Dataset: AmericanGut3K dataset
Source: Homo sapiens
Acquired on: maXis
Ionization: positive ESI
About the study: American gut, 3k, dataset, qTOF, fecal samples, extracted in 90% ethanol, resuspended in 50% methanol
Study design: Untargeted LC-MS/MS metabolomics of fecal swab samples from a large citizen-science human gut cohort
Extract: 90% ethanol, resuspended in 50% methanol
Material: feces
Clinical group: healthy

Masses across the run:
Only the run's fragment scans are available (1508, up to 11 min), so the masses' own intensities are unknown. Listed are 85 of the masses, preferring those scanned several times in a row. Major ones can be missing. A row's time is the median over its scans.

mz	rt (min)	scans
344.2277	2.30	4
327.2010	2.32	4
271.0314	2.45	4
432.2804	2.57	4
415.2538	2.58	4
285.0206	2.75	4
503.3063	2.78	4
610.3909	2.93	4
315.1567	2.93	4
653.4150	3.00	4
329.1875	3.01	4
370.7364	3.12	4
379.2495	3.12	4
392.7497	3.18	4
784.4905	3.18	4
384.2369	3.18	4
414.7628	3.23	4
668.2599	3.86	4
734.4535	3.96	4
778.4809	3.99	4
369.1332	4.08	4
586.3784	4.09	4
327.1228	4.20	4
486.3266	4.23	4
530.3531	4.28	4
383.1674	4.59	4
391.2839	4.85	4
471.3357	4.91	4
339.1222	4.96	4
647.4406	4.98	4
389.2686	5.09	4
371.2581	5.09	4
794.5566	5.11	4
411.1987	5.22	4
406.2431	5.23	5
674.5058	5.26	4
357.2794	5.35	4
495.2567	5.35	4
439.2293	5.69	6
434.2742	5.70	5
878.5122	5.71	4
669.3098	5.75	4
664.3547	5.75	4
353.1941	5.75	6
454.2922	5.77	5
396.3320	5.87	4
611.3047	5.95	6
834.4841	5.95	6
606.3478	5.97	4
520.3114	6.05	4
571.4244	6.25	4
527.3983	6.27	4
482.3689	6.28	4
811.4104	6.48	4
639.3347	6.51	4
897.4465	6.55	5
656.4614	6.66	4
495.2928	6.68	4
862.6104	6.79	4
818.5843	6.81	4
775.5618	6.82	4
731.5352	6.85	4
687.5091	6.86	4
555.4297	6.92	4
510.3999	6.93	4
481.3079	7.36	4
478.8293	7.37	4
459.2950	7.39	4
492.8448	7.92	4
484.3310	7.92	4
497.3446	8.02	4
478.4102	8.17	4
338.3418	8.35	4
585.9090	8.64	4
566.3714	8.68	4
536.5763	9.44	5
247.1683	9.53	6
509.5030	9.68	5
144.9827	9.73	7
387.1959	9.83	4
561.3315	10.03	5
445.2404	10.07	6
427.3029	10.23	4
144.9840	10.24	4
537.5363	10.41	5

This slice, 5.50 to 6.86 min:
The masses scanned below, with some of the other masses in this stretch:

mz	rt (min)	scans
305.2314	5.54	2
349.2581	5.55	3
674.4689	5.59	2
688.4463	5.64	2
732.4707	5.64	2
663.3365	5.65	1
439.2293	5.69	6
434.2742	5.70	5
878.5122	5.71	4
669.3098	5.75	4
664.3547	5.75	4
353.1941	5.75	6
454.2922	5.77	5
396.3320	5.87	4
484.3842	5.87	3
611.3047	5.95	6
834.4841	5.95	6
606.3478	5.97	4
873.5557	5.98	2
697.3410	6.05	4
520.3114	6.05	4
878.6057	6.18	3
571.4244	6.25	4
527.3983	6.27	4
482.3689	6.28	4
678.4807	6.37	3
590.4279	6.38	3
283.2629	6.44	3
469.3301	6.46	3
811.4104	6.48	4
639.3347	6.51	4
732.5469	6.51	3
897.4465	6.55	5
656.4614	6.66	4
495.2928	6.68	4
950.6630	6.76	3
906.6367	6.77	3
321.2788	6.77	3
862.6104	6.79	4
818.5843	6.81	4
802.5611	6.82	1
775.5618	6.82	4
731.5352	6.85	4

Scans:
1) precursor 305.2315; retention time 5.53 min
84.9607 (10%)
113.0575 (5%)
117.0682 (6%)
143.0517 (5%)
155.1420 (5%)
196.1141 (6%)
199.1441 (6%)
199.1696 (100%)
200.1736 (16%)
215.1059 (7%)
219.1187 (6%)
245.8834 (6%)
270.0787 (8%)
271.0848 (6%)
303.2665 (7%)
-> Best ion formula, uncertain: C16H33O5+. A better scan would help confirm this.
Structure candidates for C16H32O5 [M+H]+, most likely first:
- 0.15 2-[2-(2-hydroxyethoxy)ethoxy]ethyl decanoate, CCCCCCCCCC(=O)OCCOCCOCCO
- 0.85 not listed
Peak formulas, by exact mass:
- 155.1420: C10H19O+ (loss of C6H14O4)
- 199.1696: C12H23O2+ (loss of C4H10O3)

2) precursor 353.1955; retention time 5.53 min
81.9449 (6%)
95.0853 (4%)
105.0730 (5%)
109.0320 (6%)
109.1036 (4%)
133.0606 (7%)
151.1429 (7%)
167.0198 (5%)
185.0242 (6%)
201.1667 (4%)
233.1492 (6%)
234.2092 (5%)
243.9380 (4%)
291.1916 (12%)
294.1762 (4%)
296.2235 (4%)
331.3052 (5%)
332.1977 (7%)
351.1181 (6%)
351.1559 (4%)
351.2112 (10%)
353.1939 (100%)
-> Best ion formula, uncertain: C17H30NaO6+. A better scan would help confirm this.

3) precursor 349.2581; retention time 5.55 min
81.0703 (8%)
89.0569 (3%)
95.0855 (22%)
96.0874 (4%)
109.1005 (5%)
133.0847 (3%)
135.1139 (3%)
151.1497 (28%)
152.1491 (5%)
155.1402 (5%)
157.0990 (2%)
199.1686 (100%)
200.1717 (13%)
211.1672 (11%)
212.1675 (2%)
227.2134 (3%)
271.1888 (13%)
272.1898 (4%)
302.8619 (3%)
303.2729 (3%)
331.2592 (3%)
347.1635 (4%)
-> Best ion formula, uncertain: C18H37O6+. The call may need more than this one scan.
Peak formulas, by exact mass:
- 81.0703: C6H9+
- 95.0855: C7H11+
- 109.1005: C8H13+
- 199.1686: C12H23O2+ (loss of C6H14O4)
- 271.1888: C15H27O4+

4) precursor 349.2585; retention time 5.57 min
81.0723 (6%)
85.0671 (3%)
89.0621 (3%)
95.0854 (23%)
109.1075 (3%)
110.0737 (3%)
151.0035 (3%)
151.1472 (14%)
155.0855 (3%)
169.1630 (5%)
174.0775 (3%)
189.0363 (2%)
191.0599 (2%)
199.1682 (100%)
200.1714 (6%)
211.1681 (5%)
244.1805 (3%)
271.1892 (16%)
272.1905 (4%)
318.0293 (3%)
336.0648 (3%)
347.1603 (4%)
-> Tentatively 2-[2-[2-(2-hydroxyethoxy)ethoxy]ethoxy]ethyl decanoate, CCCCCCCCCC(=O)OCCOCCOCCOCCO (C18H36O6, [M+H]+).
Structure candidates for C18H36O6 [M+H]+, most likely first:
- 0.69 2-[2-[2-(2-hydroxyethoxy)ethoxy]ethoxy]ethyl decanoate, CCCCCCCCCC(=O)OCCOCCOCCOCCO
- 0.31 not listed
Peak formulas, by exact mass:
- 95.0854: C7H11+
- 151.1472: C11H19+
- 199.1682: C12H23O2+ (loss of C6H14O4)
- 271.1892: C15H27O4+

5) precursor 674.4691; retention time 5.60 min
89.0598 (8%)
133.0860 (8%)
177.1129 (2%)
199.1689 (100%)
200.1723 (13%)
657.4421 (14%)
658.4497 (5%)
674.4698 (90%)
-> [M+NH4]+ of C32H64O13, probably CCCCCCCCCC(=O)OCCOCCOCCOCCOCCOCCOCCOCCOCCOCCOCCO.
Structure candidates for C32H64O13 [M+NH4]+, most likely first:
- 0.76 CCCCCCCCCC(=O)OCCOCCOCCOCCOCCOCCOCCOCCOCCOCCOCCO
- 0.24 not listed
Peak formulas, by exact mass:
- 89.0598: C4H9O2+ from *CCOCCO
- 133.0860: C6H13O3+ from *CCOCCOCCO
- 199.1689: C12H23O2+ from *CCOC(=O)CCCCCCCCC
- 657.4421: C32H65O13+ (loss of NH3)
- 674.4698: C32H68NO13+ (precursor)

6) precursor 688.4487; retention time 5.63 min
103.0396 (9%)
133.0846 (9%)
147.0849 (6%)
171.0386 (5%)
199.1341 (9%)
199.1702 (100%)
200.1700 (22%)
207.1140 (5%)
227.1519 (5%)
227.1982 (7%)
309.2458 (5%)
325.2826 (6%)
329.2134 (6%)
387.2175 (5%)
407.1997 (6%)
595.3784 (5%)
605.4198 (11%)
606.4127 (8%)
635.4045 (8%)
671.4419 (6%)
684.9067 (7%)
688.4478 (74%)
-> Best ion formula, uncertain: C32H66NO14+. A better scan would help confirm this.

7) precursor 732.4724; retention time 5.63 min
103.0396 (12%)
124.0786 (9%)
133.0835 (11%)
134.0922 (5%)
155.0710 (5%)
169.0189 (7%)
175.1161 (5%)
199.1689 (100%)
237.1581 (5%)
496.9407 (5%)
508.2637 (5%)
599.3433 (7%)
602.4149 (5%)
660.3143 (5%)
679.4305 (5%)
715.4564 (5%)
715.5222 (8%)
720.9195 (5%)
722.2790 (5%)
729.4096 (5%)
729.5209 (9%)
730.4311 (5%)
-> Likely formula C34H66O15 ([M+NH4]+, ion C34H70NO15+). A better scan would help confirm this.
Structure candidates for C34H66O15 [M+NH4]+, most likely first:
- 0.46 CCCCCCCCCC(=O)OCCOCCOCCOCCOCCOCCOCCOCCOCCOCCOCCOCC(=O)O
- 0.03 CCCCCCCCCC(=O)OCCOC(=O)COCCOCCOCCOCCOCCOCCOCCOCCOCCOCCO (in silico)
- 0.51 not listed
Peak formulas, by exact mass:
- 103.0396: C4H7O3+
- 199.1689: C12H23O2+

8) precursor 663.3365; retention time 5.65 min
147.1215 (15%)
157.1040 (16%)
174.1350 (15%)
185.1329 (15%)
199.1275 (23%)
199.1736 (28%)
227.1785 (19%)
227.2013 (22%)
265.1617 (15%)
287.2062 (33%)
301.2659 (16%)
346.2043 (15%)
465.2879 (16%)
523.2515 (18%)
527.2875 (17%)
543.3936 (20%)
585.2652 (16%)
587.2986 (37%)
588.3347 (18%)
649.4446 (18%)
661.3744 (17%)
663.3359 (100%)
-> Best ion formula, uncertain: C31H52KN4O9+. This ion alone may not settle the call.
Peak formulas, by exact mass:
- 185.1329: C14H17+
- 227.1785: C17H23+
- 227.2013: C14H27O2+
- 287.2062: C13H27N4O3+
- 523.2515: C23H40KN4O7+ (loss of C8H12O2)
- 585.2652: C28H42KN4O7+
- 663.3359: C31H52KN4O9+ (precursor)

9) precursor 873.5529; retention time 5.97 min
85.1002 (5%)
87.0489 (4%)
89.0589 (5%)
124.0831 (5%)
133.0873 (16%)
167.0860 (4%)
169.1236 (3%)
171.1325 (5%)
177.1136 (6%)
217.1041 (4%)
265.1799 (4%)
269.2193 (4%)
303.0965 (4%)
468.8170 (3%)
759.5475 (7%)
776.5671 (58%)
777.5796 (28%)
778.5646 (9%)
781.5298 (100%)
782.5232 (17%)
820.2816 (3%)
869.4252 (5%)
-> Low-mass fragments fit 89.0589 C4H9O2+, 85.1002 C6H13+. No confident formula. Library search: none.

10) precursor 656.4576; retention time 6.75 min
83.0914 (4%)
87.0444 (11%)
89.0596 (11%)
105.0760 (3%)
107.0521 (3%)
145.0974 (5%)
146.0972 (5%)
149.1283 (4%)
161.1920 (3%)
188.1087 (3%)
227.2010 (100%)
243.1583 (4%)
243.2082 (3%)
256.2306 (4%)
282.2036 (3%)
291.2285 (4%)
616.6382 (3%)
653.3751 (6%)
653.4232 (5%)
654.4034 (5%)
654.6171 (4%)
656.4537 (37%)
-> Best ion formula, uncertain: C32H66NO12+.
Peak formulas, by exact mass:
- 87.0444: C4H7O2+
- 89.0596: C4H9O2+
- 227.2010: C14H27O2+
- 656.4537: C32H66NO12+ (precursor)

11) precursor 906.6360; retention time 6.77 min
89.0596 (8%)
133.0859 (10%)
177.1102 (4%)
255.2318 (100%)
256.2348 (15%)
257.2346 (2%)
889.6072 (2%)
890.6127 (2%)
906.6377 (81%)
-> Likely CCCCCCCCCCCCCC(=O)OCCOCCOCCOCCOCCOCCOCCOCCOCCOCCOCCOCCOCCOCCOCCO or a close isomer (C44H88O17, [M+NH4]+).
Peak formulas, by exact mass:
- 89.0596: C4H9O2+
- 133.0859: C6H13O3+
- 255.2318: C16H31O2+
- 906.6377: C44H92NO17+ (precursor)

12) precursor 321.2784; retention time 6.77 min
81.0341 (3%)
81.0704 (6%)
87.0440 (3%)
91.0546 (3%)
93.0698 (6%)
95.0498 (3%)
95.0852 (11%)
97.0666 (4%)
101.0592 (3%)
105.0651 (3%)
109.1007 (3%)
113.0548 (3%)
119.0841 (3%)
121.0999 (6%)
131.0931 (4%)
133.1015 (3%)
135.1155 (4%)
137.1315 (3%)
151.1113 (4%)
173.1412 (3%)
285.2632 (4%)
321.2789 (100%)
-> Tentatively the lipid FA 21:3 (C21H36O2, [M+H]+).

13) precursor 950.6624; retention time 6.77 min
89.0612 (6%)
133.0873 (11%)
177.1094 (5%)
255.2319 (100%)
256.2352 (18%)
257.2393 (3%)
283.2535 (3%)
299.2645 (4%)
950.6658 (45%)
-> Likely CCCCCCCCCCCCCC(=O)OCCOCCOCCOCCOCCOCCOCCOCCOCCOCCOCCOCCOCCOCCOCCOCCO or a close isomer (C46H92O18, [M+NH4]+). Likely class: Fatty Acyls.
Peak formulas, by exact mass:
- 255.2319: C16H31O2+
- 950.6658: C46H96NO18+ (precursor)

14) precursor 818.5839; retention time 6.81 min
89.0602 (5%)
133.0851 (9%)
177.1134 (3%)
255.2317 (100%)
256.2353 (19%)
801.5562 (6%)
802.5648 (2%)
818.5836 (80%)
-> Likely CCCCCCCCCCCCCC(=O)OCCOCCOCCOCCOCCOCCOCCOCCOCCOCCOCCOCCOCCO or a close isomer (C40H80O15, [M+NH4]+). Likely class: Fatty Acyls.
Peak formulas, by exact mass:
- 89.0602: C4H9O2+
- 133.0851: C6H13O3+
- 255.2317: C16H31O2+
- 801.5562: C40H81O15+ (loss of NH3)
- 818.5836: C40H84NO15+ (precursor)

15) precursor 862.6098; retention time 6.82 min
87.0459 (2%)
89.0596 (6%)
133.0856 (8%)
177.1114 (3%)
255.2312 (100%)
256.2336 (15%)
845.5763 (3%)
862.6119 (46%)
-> Likely CCCCCCCCCCCCCC(=O)OCCOCCOCCOCCOCCOCCOCCOCCOCCOCCOCCOCCOCCOCCO or a close isomer (C42H84O16, [M+NH4]+). Likely class: Fatty Acyls.
Peak formulas, by exact mass:
- 89.0596: C4H9O2+
- 133.0856: C6H13O3+
- 255.2312: C16H31O2+
- 862.6119: C42H88NO16+ (precursor)

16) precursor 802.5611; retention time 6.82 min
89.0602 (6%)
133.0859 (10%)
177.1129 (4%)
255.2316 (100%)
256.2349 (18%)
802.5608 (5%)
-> Low-mass fragments fit 133.0859 C6H13O3+, 89.0602 C4H9O2+. No confident formula. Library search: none.

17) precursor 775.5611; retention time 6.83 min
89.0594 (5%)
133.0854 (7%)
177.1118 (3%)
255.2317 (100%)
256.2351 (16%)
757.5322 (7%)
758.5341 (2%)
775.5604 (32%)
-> Best ion formula, uncertain: C39H81O14+. What was isolated is the M+2 isotope of that ion.

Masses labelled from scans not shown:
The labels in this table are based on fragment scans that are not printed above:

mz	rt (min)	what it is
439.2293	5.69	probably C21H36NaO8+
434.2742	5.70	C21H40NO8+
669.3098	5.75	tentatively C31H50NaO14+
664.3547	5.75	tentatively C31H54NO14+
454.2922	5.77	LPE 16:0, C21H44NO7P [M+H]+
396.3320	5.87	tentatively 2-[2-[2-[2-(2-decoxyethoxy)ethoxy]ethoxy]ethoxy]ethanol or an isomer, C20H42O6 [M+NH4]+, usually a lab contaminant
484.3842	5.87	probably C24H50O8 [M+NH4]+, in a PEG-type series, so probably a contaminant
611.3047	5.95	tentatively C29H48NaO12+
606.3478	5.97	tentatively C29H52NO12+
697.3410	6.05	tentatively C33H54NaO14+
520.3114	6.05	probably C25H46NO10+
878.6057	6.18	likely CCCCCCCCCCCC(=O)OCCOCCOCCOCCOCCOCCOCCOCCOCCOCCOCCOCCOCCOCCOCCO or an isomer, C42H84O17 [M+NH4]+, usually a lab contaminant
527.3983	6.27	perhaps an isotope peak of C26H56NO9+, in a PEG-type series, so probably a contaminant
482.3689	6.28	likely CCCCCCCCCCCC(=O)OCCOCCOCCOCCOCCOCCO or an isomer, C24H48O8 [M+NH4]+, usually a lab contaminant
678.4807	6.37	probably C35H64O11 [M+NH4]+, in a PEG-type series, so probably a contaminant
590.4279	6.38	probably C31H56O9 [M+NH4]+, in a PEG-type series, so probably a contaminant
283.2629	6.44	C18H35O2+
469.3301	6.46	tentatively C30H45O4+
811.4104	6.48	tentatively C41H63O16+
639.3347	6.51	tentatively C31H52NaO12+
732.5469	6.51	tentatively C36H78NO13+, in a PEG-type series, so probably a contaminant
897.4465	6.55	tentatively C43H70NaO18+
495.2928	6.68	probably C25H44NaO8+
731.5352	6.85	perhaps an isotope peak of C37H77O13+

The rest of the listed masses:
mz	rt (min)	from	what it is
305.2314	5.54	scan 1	tentatively C16H33O5+
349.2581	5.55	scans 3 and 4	tentatively 2-[2-[2-(2-hydroxyethoxy)ethoxy]ethoxy]ethyl decanoate, C18H36O6 [M+H]+, usually a lab contaminant
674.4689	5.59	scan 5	likely CCCCCCCCCC(=O)OCCOCCOCCOCCOCCOCCOCCOCCOCCOCCOCCO, C32H64O13 [M+NH4]+, usually a lab contaminant
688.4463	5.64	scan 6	tentatively C32H66NO14+
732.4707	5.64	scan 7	probably C34H66O15 [M+NH4]+
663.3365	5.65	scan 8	tentatively C31H52KN4O9+
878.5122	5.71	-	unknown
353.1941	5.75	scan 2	tentatively C17H30NaO6+
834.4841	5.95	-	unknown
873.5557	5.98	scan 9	unknown
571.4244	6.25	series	probably an ethoxylated polymer, one of a series 44.026 Da apart in neutral mass
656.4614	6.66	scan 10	tentatively C32H66NO12+
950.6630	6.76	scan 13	likely CCCCCCCCCCCCCC(=O)OCCOCCOCCOCCOCCOCCOCCOCCOCCOCCOCCOCCOCCOCCOCCOCCO or an isomer, C46H92O18 [M+NH4]+, usually a lab contaminant
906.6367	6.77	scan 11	likely CCCCCCCCCCCCCC(=O)OCCOCCOCCOCCOCCOCCOCCOCCOCCOCCOCCOCCOCCOCCOCCO or an isomer, C44H88O17 [M+NH4]+, usually a lab contaminant
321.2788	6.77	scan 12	tentatively FA 21:3, C21H36O2 [M+H]+
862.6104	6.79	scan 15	likely CCCCCCCCCCCCCC(=O)OCCOCCOCCOCCOCCOCCOCCOCCOCCOCCOCCOCCOCCOCCO or an isomer, C42H84O16 [M+NH4]+, usually a lab contaminant
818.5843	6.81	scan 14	likely CCCCCCCCCCCCCC(=O)OCCOCCOCCOCCOCCOCCOCCOCCOCCOCCOCCOCCOCCO or an isomer, C40H80O15 [M+NH4]+, usually a lab contaminant
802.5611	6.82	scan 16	unknown
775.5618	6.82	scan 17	perhaps an isotope peak of C39H81O14+